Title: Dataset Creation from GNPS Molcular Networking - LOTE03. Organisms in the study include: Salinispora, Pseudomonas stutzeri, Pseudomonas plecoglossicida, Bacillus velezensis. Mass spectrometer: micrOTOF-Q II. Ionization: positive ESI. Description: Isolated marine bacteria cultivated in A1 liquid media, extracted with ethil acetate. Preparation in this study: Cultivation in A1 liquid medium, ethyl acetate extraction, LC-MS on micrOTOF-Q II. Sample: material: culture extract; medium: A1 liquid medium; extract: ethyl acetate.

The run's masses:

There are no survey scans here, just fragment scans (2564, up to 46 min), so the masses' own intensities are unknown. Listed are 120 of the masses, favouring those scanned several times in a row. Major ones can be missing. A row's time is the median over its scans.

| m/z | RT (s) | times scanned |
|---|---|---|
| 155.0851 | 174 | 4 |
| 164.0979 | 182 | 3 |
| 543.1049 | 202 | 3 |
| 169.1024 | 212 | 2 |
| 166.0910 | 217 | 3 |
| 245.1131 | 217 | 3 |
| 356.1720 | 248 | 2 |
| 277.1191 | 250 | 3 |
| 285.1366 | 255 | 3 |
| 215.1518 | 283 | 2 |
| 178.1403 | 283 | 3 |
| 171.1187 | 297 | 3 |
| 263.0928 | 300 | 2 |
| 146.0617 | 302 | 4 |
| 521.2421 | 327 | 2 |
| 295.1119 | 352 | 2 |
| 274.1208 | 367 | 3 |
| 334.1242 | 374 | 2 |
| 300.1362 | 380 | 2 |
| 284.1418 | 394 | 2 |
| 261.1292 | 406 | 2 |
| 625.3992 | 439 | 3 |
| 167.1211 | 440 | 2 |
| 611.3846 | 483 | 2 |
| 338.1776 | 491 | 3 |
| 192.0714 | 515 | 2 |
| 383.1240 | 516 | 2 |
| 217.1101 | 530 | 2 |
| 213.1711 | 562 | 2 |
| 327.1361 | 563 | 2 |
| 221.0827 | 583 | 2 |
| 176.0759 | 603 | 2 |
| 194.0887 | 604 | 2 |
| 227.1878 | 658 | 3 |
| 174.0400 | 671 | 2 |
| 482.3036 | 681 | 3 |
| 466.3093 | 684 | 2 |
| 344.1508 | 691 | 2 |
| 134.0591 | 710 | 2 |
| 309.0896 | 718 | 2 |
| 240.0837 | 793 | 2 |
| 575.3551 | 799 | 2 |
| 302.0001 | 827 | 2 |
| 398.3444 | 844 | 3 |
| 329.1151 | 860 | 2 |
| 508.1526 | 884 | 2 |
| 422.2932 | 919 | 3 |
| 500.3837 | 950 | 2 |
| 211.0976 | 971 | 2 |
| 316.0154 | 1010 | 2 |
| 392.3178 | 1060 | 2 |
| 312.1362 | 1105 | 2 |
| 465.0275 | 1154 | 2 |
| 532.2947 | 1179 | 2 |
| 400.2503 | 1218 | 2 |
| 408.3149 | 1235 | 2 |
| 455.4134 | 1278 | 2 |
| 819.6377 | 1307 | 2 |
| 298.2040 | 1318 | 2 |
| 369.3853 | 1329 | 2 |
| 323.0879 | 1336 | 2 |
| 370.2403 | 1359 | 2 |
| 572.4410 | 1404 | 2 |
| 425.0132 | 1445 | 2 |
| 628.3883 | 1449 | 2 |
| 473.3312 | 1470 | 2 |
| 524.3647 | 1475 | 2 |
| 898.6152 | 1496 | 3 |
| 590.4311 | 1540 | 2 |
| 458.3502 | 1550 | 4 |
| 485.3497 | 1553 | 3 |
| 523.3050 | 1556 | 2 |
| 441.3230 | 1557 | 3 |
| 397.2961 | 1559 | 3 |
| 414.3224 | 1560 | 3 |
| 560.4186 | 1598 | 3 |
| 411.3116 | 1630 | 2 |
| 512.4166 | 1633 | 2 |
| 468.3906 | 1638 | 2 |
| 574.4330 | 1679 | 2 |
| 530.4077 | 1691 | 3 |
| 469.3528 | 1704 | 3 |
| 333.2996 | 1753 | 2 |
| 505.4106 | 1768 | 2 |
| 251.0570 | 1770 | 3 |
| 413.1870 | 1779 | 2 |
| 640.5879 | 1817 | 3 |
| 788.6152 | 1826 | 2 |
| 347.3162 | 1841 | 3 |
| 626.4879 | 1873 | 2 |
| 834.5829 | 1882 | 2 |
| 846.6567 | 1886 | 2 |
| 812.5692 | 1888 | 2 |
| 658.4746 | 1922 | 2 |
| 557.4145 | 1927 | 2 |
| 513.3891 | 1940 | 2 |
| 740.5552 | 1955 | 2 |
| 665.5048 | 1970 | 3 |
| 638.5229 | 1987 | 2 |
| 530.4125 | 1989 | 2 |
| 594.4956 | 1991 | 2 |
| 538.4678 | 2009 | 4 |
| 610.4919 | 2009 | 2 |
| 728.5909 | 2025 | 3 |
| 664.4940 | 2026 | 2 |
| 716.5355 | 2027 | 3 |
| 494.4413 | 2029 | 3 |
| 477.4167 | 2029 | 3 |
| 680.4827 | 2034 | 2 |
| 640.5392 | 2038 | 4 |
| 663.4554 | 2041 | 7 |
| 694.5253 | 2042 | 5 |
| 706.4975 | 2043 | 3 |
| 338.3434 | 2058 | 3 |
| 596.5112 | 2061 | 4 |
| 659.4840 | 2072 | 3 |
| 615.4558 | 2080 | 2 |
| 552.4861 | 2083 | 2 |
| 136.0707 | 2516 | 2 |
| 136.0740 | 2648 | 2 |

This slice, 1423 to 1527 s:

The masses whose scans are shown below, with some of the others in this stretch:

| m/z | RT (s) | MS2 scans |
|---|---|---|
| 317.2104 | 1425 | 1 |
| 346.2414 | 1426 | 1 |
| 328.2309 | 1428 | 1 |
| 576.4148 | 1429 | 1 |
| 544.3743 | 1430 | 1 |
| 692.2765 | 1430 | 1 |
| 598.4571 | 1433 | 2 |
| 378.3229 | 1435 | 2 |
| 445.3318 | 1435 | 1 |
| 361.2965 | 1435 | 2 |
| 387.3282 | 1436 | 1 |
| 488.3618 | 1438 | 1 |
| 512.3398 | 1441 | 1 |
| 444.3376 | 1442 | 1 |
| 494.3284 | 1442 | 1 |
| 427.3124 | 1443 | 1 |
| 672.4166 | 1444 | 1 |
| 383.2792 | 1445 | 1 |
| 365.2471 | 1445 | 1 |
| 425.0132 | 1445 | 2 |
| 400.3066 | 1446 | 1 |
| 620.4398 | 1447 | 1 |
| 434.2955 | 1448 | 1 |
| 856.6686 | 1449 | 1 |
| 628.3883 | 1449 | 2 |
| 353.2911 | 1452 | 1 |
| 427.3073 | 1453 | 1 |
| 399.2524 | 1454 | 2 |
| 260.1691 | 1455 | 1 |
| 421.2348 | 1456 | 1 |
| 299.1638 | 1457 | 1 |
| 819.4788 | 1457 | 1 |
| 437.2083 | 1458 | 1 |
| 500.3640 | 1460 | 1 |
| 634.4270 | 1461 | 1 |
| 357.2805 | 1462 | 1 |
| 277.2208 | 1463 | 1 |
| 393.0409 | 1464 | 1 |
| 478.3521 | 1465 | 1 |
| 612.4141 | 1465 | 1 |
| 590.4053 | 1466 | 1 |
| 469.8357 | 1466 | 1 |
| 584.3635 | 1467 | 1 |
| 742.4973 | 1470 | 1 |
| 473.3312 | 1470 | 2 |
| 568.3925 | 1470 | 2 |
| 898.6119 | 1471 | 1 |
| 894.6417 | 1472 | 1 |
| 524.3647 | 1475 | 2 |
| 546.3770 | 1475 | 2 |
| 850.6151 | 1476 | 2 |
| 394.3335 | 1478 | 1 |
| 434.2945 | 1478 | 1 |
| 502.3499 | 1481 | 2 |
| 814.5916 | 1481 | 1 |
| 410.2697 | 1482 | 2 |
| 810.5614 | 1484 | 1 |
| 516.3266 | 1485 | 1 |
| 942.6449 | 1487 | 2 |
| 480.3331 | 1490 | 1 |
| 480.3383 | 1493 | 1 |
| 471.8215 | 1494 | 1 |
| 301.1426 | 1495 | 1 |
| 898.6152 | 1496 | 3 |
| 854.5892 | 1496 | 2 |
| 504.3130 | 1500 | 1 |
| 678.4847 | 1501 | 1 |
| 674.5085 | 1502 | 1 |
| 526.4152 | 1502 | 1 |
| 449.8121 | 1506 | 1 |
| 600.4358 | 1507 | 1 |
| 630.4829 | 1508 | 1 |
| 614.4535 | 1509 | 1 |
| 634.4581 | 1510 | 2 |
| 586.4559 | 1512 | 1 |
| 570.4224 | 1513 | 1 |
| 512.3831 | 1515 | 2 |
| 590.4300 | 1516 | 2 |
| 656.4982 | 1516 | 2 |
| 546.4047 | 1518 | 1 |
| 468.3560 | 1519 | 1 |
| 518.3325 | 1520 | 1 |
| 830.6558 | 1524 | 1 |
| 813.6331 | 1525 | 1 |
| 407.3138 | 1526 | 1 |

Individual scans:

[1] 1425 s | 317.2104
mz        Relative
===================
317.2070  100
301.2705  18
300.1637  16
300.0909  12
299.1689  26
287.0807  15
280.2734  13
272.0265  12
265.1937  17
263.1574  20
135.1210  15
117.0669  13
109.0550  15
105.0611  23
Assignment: Ion formula probably C18H30NaO3+. Another ion of the same compound would help confirm this. Much of the strong signal is not assigned to this ion.

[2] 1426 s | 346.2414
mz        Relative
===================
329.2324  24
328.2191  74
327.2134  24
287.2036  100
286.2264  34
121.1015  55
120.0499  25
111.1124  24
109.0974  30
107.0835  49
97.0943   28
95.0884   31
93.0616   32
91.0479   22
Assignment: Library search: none. No formula scored well. Fragments with one fitting formula: 121.1015 C9H13+.

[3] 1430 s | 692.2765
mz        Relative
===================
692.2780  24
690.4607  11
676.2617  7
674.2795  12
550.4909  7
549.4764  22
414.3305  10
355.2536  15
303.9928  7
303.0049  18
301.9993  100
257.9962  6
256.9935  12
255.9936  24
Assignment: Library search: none. Tentative formulas, best first: C30H46NO17+ 0.16.

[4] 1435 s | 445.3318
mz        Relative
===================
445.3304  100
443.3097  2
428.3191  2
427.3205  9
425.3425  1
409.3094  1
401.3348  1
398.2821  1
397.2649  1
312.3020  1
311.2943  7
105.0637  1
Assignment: Ion formula probably C28H45O4+. Estimated probability 0.85.
Assigned peaks: 445.3304 = precursor; 427.3205 = C28H43O3+ (loss of H2O); 409.3094 = C28H41O2+ (loss of 2 H2O); 311.2943 = C20H39O2+

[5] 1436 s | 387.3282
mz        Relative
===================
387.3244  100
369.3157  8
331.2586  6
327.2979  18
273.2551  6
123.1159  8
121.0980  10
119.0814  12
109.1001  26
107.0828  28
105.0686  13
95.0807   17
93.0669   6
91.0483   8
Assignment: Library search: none. No formula scored well. Mass differences fit H2O to 369.3157.

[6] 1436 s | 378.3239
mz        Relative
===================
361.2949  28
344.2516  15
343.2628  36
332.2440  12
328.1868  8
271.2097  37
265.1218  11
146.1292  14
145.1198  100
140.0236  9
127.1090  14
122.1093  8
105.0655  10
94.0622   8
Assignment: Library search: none. No formula scored well. Mass differences fit NH3 to 361.2949. Fragments with one fitting formula: 146.1292 C6H16N3O+.

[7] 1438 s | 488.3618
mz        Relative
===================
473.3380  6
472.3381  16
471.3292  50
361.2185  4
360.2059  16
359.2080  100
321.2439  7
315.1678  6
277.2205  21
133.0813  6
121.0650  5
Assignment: Likely CC(C)(C)CC(C)(C)c1ccc(OCCOCCOCCOCCOCCOCCO)cc1 (C26H46O7, [M+NH4]+). Estimated probability 0.72. Likely class: Benzene and substituted derivatives.
Structure candidates for C26H46O7 [M+NH4]+, most likely first: CC(C)(C)CC(C)(C)c1ccc(OCCOCCOCCOCCOCCOCCO)cc1 (0.72); something else (0.28)
Assigned peaks: 471.3292 = C26H47O7+ (loss of NH3); 359.2080 = C18H31O7+ (*c1ccc(OCCOCCOCCOCCOCCOCCO)cc1); 121.0650 = C8H9O+

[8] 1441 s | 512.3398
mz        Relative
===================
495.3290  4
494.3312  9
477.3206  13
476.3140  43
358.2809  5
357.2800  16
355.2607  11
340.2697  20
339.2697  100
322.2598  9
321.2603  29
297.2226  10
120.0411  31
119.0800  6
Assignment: C31H46NO5+; most likely C31H45NO5 as [M+H]+. No structure assigned. Estimated probability 0.80. Likely class: Steroids and steroid derivatives.
Structure candidates for C31H45NO5 [M+H]+, most likely first: CC(CCC(=O)Nc1ccc2c(c1)OCO2)C1CCC2C3C(O)CC4CC(O)CCC4(C)C3CCC12C (0.11); CC(CCC(=O)Nc1ccc(C(=O)O)cc1)C1CCC2C3C(O)CC4CC(O)CCC4(C)C3CCC12C (0.07); CC(CCC(=O)Nc1ccc(C(=O)O)cc1)C1CCC2C3CCC4CC(O)CCC4(C)C3CC(O)C12C (in silico) (0.04); CC(CCC(=O)OC1Nc2ccccc2O1)C1CCC2C3CCC4CC(O)CCC4(C)C3CC(O)C12C (0.03); something else (0.75)
Assigned peaks: 494.3312 = C31H44NO4+ (loss of H2O); 476.3140 = C31H42NO3+ (loss of 2 H2O); 357.2800 = C24H37O2+; 355.2607 = C24H35O2+; 339.2697 = C24H35O+; 322.2598 = C16H36NO5+; 321.2603 = C24H33+; 297.2226 = C21H29O+

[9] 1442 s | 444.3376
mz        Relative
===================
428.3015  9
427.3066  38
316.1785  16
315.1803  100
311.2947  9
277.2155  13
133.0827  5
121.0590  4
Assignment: Likely CC(C)(C)CC(C)(C)c1ccc(OCCOCCOCCOCCOCCO)cc1 (C24H42O6, [M+NH4]+). Estimated probability 0.70. Likely class: Benzene and substituted derivatives.
Structure candidates for C24H42O6 [M+NH4]+, most likely first: CC(C)(C)CC(C)(C)c1ccc(OCCOCCOCCOCCOCCO)cc1 (0.70); CCCCCC(C)(C)c1ccc(OCCOCCOCCOCCOCCO)cc1 (0.03); something else (0.27)
Assigned peaks: 428.3015 = C23H42NO6+ (loss of CH4); 427.3066 = C24H43O6+ (loss of NH3); 316.1785 = C15H26NO6+; 315.1803 = C16H27O6+ (*c1ccc(OCCOCCOCCOCCOCCO)cc1); 311.2947 = C20H39O2+

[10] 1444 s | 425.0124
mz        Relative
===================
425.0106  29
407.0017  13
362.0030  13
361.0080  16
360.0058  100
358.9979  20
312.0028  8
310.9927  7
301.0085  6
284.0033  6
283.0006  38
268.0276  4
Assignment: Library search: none. Tentative formulas, best first: C16H13N2O8S2+ 0.32. Mass differences fit H2O to 407.0017.

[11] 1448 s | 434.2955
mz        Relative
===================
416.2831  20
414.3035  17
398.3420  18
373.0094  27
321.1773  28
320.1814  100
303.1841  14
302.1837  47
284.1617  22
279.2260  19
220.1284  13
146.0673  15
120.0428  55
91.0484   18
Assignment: Ion formula probably C25H40NO5+. This scan alone may not settle the call. Much of the strong signal is not assigned to this ion.

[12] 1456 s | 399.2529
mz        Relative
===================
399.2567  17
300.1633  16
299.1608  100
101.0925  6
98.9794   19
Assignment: [M+H]+ of C18H39O7P; best candidate, uncertain: Tri(butoxyethyl)phosphate, CCCCOCCOP(=O)(OCCOCCCC)OCCOCCCC. Estimated probability 0.61. Likely class: Organic phosphoric acids and derivatives.
Structure candidates for C18H39O7P [M+H]+, most likely first: Tri(butoxyethyl)phosphate, CCCCOCCOP(=O)(OCCOCCCC)OCCOCCCC (0.66); something else (0.34)
Assigned peaks: 299.1608 = C12H28O6P+

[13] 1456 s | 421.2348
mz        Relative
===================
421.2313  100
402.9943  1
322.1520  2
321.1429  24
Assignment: Elutes with scan 12, and together they fit one molecule, C18H39O7P, as [M+H]+ there and [M+Na]+ here. Likely Tri(butoxyethyl)phosphate, CCCCOCCOP(=O)(OCCOCCCC)OCCOCCCC (C18H39O7P, [M+Na]+). This scan alone may not settle the call. Estimated probability 0.86.
Structure candidates for C18H39O7P [M+Na]+, most likely first: Tri(butoxyethyl)phosphate, CCCCOCCOP(=O)(OCCOCCCC)OCCOCCCC (0.86); something else (0.14)
Assigned peaks: 421.2313 = precursor; 321.1429 = C12H27NaO6P+

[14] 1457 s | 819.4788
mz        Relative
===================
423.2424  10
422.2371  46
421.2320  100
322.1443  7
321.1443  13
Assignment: Appears at about the same time as scan 13, and the two masses fit one molecule, C18H39O7P, as [M+Na]+ there and [2M+Na]+ here. The ion is then C36H78NaO14P2+.

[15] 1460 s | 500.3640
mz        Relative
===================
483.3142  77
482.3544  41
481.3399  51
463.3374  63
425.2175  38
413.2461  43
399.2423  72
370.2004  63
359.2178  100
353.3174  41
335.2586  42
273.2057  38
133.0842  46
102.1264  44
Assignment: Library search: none. No formula scored well. Mass differences fit H2O to 482.3544. Fragments with one fitting formula: 102.1264 C6H16N+.

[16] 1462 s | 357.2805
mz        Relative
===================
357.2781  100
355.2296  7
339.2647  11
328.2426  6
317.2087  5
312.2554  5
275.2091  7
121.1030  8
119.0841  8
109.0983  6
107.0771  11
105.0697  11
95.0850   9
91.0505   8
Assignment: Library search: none. No formula scored well. Fragments with one fitting formula: 121.1030 C9H13+.

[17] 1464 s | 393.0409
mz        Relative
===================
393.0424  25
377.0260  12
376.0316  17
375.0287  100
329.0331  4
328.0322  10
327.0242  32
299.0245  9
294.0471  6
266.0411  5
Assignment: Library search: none. Tentative formulas, best first: C13H11F2N2O10+ 0.15. Mass differences fit H2O to 375.0287.

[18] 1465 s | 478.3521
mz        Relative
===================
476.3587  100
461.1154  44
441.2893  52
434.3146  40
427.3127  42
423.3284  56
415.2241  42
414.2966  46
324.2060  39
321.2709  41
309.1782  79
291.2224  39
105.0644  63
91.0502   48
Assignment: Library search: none. No formula scored well. Fragments with one fitting formula: 105.0644 C3H9N2O2+.

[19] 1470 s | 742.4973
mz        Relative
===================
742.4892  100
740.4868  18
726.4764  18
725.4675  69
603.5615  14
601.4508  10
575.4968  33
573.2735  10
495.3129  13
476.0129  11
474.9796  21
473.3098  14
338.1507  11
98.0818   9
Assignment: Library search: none. Tentative formulas, best first: C42H68N3O8+ 0.09. Mass differences fit NH3 to 725.4675.

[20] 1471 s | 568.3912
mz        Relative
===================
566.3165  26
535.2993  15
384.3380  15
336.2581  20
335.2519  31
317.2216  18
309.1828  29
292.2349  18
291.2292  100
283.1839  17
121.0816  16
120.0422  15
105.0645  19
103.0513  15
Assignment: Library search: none. No formula scored well. Fragments with one fitting formula: 105.0645 C3H9N2O2+.

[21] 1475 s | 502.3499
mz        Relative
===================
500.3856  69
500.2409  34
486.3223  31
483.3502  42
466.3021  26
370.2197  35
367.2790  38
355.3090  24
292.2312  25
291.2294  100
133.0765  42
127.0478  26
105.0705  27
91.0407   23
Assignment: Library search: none. No formula scored well. Fragments with one fitting formula: 105.0705 C8H9+.

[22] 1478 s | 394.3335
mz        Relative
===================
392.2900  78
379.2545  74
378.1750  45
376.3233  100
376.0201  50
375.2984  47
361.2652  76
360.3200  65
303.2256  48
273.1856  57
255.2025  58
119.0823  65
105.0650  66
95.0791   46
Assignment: Ion formula probably C24H44NO3+.

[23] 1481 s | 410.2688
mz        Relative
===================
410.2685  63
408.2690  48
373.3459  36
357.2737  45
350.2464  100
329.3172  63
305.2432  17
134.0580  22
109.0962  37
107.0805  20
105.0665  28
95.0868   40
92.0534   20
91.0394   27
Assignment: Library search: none. No formula scored well. Mass differences fit C2H4O2 to 350.2464. Fragments with one fitting formula: 107.0805 C3H11N2O2+, 95.0868 C7H11+.

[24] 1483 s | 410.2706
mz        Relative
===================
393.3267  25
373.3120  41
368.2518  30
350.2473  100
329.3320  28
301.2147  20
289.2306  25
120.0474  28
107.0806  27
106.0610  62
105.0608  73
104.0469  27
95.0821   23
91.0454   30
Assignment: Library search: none. No formula scored well. Mass differences fit C2H4O2 to 350.2473. Fragments with one fitting formula: 107.0806 C3H11N2O2+.

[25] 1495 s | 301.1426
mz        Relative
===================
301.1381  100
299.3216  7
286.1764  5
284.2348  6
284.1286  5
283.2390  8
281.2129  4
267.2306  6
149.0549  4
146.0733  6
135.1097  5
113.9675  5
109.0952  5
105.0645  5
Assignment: Ion formula C16H22NaO4+; adduct and structure open. Another ion of the same compound would help confirm this.

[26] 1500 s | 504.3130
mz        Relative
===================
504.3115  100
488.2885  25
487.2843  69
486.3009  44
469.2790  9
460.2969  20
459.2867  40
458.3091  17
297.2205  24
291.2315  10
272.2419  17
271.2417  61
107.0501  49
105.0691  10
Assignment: Ion formula probably C32H42NO4+. Estimated probability 0.58.
Structure candidates for C32H41NO4 [M+H]+, most likely first: C=CC1(C)C=C(C)C2C3C(Oc4ccc(cc4)CC4(O)CC(C(=O)N4)C(=O)C31)C1C(C)CC(C)CC21C (0.38); C=CC1(C)C=C(C)C2C3C(Oc4ccc(cc4)CC4(O)CC(=C(O)C31)C(=O)N4)C1C(C)CC(C)CC21C (0.08); something else (0.54)
Assigned peaks: 504.3115 = precursor; 487.2843 = C32H39O4+ (loss of NH3); 486.3009 = C32H40NO3+ (loss of H2O); 469.2790 = C32H37O3+ (loss of H2O + NH3); 459.2867 = C31H39O3+ (loss of CH3NO); 458.3091 = C31H40NO2+ (loss of CH2O2); 297.2205 = C21H29O+; 291.2315 = C19H31O2+; 271.2417 = C20H31+; 107.0501 = C7H7O+; 105.0691 = C8H9+

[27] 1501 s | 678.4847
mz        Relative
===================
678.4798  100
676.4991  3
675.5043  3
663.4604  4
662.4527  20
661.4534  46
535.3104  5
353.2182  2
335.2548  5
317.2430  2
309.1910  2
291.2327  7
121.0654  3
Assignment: Ion formula C35H68NO11+; adduct and structure open. Estimated probability 0.96.
Assigned peaks: 678.4798 = precursor; 662.4527 = C34H64NO11+ (loss of CH4); 661.4534 = C35H65O11+ (loss of NH3); 535.3104 = C26H47O11+; 353.2182 = C16H33O8+; 309.1910 = C14H29O7+; 291.2327 = C19H31O2+; 121.0654 = C8H9O+

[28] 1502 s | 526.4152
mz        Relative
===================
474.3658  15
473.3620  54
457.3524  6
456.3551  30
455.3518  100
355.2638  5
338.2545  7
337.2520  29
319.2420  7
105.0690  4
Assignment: C30H56NO6+; most likely C30H52O6 as [M+NH4]+. No structure assigned. Estimated probability 0.95. Likely class: Steroids and steroid derivatives.
Assigned peaks: 473.3620 = C30H49O4+ (loss of 2 H2O + NH3); 457.3524 = C26H49O6+ (loss of C4H7N); 455.3518 = C30H47O3+; 105.0690 = C8H9+

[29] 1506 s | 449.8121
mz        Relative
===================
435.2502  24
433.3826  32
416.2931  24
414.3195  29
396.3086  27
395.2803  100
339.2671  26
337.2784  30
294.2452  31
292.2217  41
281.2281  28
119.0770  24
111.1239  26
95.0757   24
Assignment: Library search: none. No formula scored well.

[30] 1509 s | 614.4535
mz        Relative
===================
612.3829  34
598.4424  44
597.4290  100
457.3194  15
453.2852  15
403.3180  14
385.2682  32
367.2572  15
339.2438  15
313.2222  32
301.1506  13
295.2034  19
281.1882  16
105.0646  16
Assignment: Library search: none. No formula scored well. Mass differences fit NH3 to 597.4290. Fragments with one fitting formula: 105.0646 C3H9N2O2+.

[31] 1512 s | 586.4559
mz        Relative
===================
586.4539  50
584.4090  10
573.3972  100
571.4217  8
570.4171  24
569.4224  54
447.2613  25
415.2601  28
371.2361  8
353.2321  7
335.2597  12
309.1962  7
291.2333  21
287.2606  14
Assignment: Ion formula probably C29H64NO10+. This scan alone may not settle the call. Much of the strong signal is not assigned to this ion.

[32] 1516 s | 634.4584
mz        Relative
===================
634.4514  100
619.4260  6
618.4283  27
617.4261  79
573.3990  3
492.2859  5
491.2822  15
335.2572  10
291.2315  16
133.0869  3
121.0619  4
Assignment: Likely Nonoxynol-9, CCCCCCCCCc1ccc(OCCOCCOCCOCCOCCOCCOCCOCCOCCO)cc1 or a close isomer (C33H60O10, [M+NH4]+). Estimated probability 0.84.
Structure candidates for C33H60O10 [M+NH4]+, most likely first: Nonoxynol-9, CCCCCCCCCc1ccc(OCCOCCOCCOCCOCCOCCOCCOCCOCCO)cc1 (0.47); CCC(C)CCC(CC)c1ccc(OCCOCCOCCOCCOCCOCCOCCOCCOCCO)cc1 (0.08); CCC(C)CC(C)(CC)c1ccc(OCCOCCOCCOCCOCCOCCOCCOCCOCCO)cc1 (0.07); CCCCCCC(C)(C)c1ccc(OCCOCCOCCOCCOCCOCCOCCOCCOCCO)cc1 (0.03); something else (0.35)
Assigned peaks: 634.4514 = precursor; 617.4261 = C33H61O10+ (loss of NH3); 573.3990 = C31H57O9+ (loss of C2H7NO); 491.2822 = C24H43O10+; 335.2572 = C21H35O3+; 291.2315 = C19H31O2+; 133.0869 = C6H13O3+

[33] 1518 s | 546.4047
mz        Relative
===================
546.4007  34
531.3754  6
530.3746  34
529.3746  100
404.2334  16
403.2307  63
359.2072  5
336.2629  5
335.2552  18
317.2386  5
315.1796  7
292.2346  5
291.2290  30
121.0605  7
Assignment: Ion formula C29H56NO8+; adduct and structure open. Estimated probability 0.92. Likely class: Benzene and substituted derivatives.
Assigned peaks: 546.4007 = precursor; 530.3746 = C28H52NO8+ (loss of CH4); 529.3746 = C29H53O8+ (loss of NH3); 403.2307 = C20H35O8+; 359.2072 = C18H31O7+; 315.1796 = C16H27O6+

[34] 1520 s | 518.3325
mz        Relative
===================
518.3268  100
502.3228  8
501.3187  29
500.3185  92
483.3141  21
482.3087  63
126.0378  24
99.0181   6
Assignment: C30H48NO4S+; most likely C30H47NO4S as [M+H]+. No structure assigned. Estimated probability 0.93. Likely class: Steroids and steroid derivatives.
Assigned peaks: 518.3268 = precursor; 500.3185 = C30H46NO3S+ (loss of H2O); 482.3087 = C30H44NO2S+ (loss of 2 H2O); 126.0378 = C6H8NS+

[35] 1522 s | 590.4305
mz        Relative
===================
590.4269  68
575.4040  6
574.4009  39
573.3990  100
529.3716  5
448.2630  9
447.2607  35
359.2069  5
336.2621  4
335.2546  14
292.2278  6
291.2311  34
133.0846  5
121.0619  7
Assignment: Ion formula probably C31H60NO9+. Estimated probability 0.57.
Assigned peaks: 590.4269 = precursor; 573.3990 = C31H57O9+ (loss of NH3); 529.3716 = C29H53O8+ (loss of C2H7NO); 447.2607 = C22H39O9+; 359.2069 = C18H31O7+; 292.2278 = C18H30NO2+; 291.2311 = C19H31O2+

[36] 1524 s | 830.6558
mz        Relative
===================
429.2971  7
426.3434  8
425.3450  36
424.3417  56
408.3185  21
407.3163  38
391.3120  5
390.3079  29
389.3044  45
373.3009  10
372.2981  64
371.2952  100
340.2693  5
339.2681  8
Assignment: Ion formula C50H88NO8+; adduct and structure open. Another ion of the same compound would help confirm this. Estimated probability 0.91.
Assigned peaks: 429.2971 = C27H41O4+; 425.3450 = C29H45O2+; 424.3417 = C25H46NO4+; 407.3163 = C25H43O4+; 389.3044 = C25H41O3+; 371.2952 = C25H39O2+; 339.2681 = C24H35O+

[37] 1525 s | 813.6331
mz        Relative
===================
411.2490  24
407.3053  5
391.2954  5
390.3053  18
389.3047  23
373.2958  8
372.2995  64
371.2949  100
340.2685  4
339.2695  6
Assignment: Ion formula C50H85O8+; adduct and structure open. Estimated probability 1.00. Likely class: Steroids and steroid derivatives.
Assigned peaks: 389.3047 = C25H41O3+; 373.2958 = C21H41O5+; 371.2949 = C25H39O2+; 339.2695 = C24H35O+

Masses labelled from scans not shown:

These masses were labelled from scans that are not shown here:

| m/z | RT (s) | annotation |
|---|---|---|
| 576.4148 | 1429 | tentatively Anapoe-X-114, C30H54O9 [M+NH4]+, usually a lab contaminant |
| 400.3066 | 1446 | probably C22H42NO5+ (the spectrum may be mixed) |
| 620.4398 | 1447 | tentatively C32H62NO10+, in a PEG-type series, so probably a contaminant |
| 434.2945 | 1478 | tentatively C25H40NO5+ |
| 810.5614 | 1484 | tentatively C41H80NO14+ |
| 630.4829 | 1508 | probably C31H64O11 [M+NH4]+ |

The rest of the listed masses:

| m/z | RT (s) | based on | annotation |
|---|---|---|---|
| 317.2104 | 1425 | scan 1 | tentatively C18H30NaO3+ (the spectrum may be mixed) |
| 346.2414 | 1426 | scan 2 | unlabelled |
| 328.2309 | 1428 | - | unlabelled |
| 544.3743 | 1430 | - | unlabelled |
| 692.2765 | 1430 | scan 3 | unlabelled |
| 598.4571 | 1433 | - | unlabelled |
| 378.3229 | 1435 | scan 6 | unlabelled |
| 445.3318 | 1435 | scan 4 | tentatively C28H45O4+ |
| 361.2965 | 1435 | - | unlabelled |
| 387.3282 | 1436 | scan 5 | unlabelled |
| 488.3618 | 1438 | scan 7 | likely CC(C)(C)CC(C)(C)c1ccc(OCCOCCOCCOCCOCCOCCO)cc1, C26H46O7 [M+NH4]+, usually a lab contaminant |
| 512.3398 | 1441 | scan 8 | probably C31H45NO5 [M+H]+ |
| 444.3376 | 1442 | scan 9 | likely CC(C)(C)CC(C)(C)c1ccc(OCCOCCOCCOCCOCCO)cc1, C24H42O6 [M+NH4]+, usually a lab contaminant |
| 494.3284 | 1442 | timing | probably [M+H-H2O]+ of the molecule that gives 512.3398 (C31H45NO5) |
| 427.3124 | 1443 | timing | probably [M+H]+ of the molecule that gives 444.3376 (likely CC(C)(C)CC(C)(C)c1ccc(OCCOCCOCCOCCOCCO)cc1), usually a lab contaminant |
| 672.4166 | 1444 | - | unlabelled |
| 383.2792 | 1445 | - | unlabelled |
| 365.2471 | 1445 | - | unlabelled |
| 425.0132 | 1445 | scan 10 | unlabelled |
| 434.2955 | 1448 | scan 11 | tentatively C25H40NO5+ (the spectrum may be mixed) |
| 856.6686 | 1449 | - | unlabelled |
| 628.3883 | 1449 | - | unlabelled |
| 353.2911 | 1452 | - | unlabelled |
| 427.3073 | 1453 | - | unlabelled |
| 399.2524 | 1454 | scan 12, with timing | probably [M+H]+ of the molecule that gives 421.2348 (likely Tri(butoxyethyl)phosphate), usually a lab contaminant |
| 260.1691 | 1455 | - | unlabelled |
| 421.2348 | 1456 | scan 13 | likely Tri(butoxyethyl)phosphate, C18H39O7P [M+Na]+, usually a lab contaminant |
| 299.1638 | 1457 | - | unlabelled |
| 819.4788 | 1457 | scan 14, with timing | probably [2M+Na]+ of the molecule that gives 421.2348 (likely Tri(butoxyethyl)phosphate), usually a lab contaminant |
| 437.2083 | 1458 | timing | probably [M+K]+ of the molecule that gives 421.2348 (likely Tri(butoxyethyl)phosphate), usually a lab contaminant |
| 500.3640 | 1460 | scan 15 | unlabelled |
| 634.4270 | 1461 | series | likely a PEG-type polymer or detergent, one of a series 44.026 Da apart in neutral mass |
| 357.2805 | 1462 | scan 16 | unlabelled |
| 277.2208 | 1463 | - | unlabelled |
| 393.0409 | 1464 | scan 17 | unlabelled |
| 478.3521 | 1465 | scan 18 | unlabelled |
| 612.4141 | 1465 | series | likely a PEG-type polymer or detergent, one of a series 44.026 Da apart in neutral mass |
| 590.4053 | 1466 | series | likely a PEG-type polymer or detergent, one of a series 44.026 Da apart in neutral mass |
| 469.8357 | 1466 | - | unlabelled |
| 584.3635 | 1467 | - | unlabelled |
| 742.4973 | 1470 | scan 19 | unlabelled |
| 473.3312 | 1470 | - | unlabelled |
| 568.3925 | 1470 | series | likely a PEG-type polymer or detergent, one of a series 44.026 Da apart in neutral mass |
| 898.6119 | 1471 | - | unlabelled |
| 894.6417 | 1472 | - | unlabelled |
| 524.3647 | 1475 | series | likely a PEG-type polymer or detergent, one of a series 44.026 Da apart in neutral mass |
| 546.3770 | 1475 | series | likely a PEG-type polymer or detergent, one of a series 44.026 Da apart in neutral mass |
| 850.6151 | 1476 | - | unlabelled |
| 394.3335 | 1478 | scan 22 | tentatively C24H44NO3+ |
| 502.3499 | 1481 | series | likely a PEG-type polymer or detergent, one of a series 44.026 Da apart in neutral mass |
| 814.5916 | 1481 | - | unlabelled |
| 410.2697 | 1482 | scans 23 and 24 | unlabelled |
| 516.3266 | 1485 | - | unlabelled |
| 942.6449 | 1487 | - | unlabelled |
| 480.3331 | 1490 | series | likely a PEG-type polymer or detergent, one of a series 44.026 Da apart in neutral mass |
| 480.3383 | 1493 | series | likely a PEG-type polymer or detergent, one of a series 44.026 Da apart in neutral mass |
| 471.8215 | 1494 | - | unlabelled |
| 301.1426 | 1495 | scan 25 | probably C16H22NaO4+ |
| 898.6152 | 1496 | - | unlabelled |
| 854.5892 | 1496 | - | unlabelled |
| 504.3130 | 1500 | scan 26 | tentatively C32H42NO4+ |
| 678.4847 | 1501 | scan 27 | C35H68NO11+ |
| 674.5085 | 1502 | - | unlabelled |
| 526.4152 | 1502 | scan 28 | probably C30H52O6 [M+NH4]+ |
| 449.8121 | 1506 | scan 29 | unlabelled |
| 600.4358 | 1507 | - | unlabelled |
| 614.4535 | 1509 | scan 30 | unlabelled |
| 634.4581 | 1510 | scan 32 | likely Nonoxynol-9 or an isomer, C33H60O10 [M+NH4]+, usually a lab contaminant |
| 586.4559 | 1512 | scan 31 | tentatively C29H64NO10+ (the spectrum may be mixed) |
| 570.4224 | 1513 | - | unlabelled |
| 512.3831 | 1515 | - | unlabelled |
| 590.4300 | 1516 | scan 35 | tentatively C31H60NO9+ |
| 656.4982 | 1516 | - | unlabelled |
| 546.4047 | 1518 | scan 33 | C29H56NO8+ |
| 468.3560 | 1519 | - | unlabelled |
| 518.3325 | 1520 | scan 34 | probably C30H47NO4S [M+H]+ |
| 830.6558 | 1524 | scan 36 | probably C50H88NO8+ |
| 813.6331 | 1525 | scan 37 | C50H85O8+ |
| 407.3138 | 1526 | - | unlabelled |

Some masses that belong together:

- At 1441 s, 2 masses probably come from one molecule, C31H45NO5: 512.3398 [M+H]+ and 494.3284 [M+H-H2O]+.
- At 1442 s, 2 masses probably come from one molecule, likely CC(C)(C)CC(C)(C)c1ccc(OCCOCCOCCOCCOCCO)cc1 (C24H42O6), usually a lab contaminant: 444.3376 [M+NH4]+ and 427.3124 [M+H]+.
- At 1456 s, 4 masses probably come from one molecule, likely Tri(butoxyethyl)phosphate (C18H39O7P), usually a lab contaminant: 421.2348 [M+Na]+, 399.2524 [M+H]+, 437.2083 [M+K]+ and 819.4788 [2M+Na]+.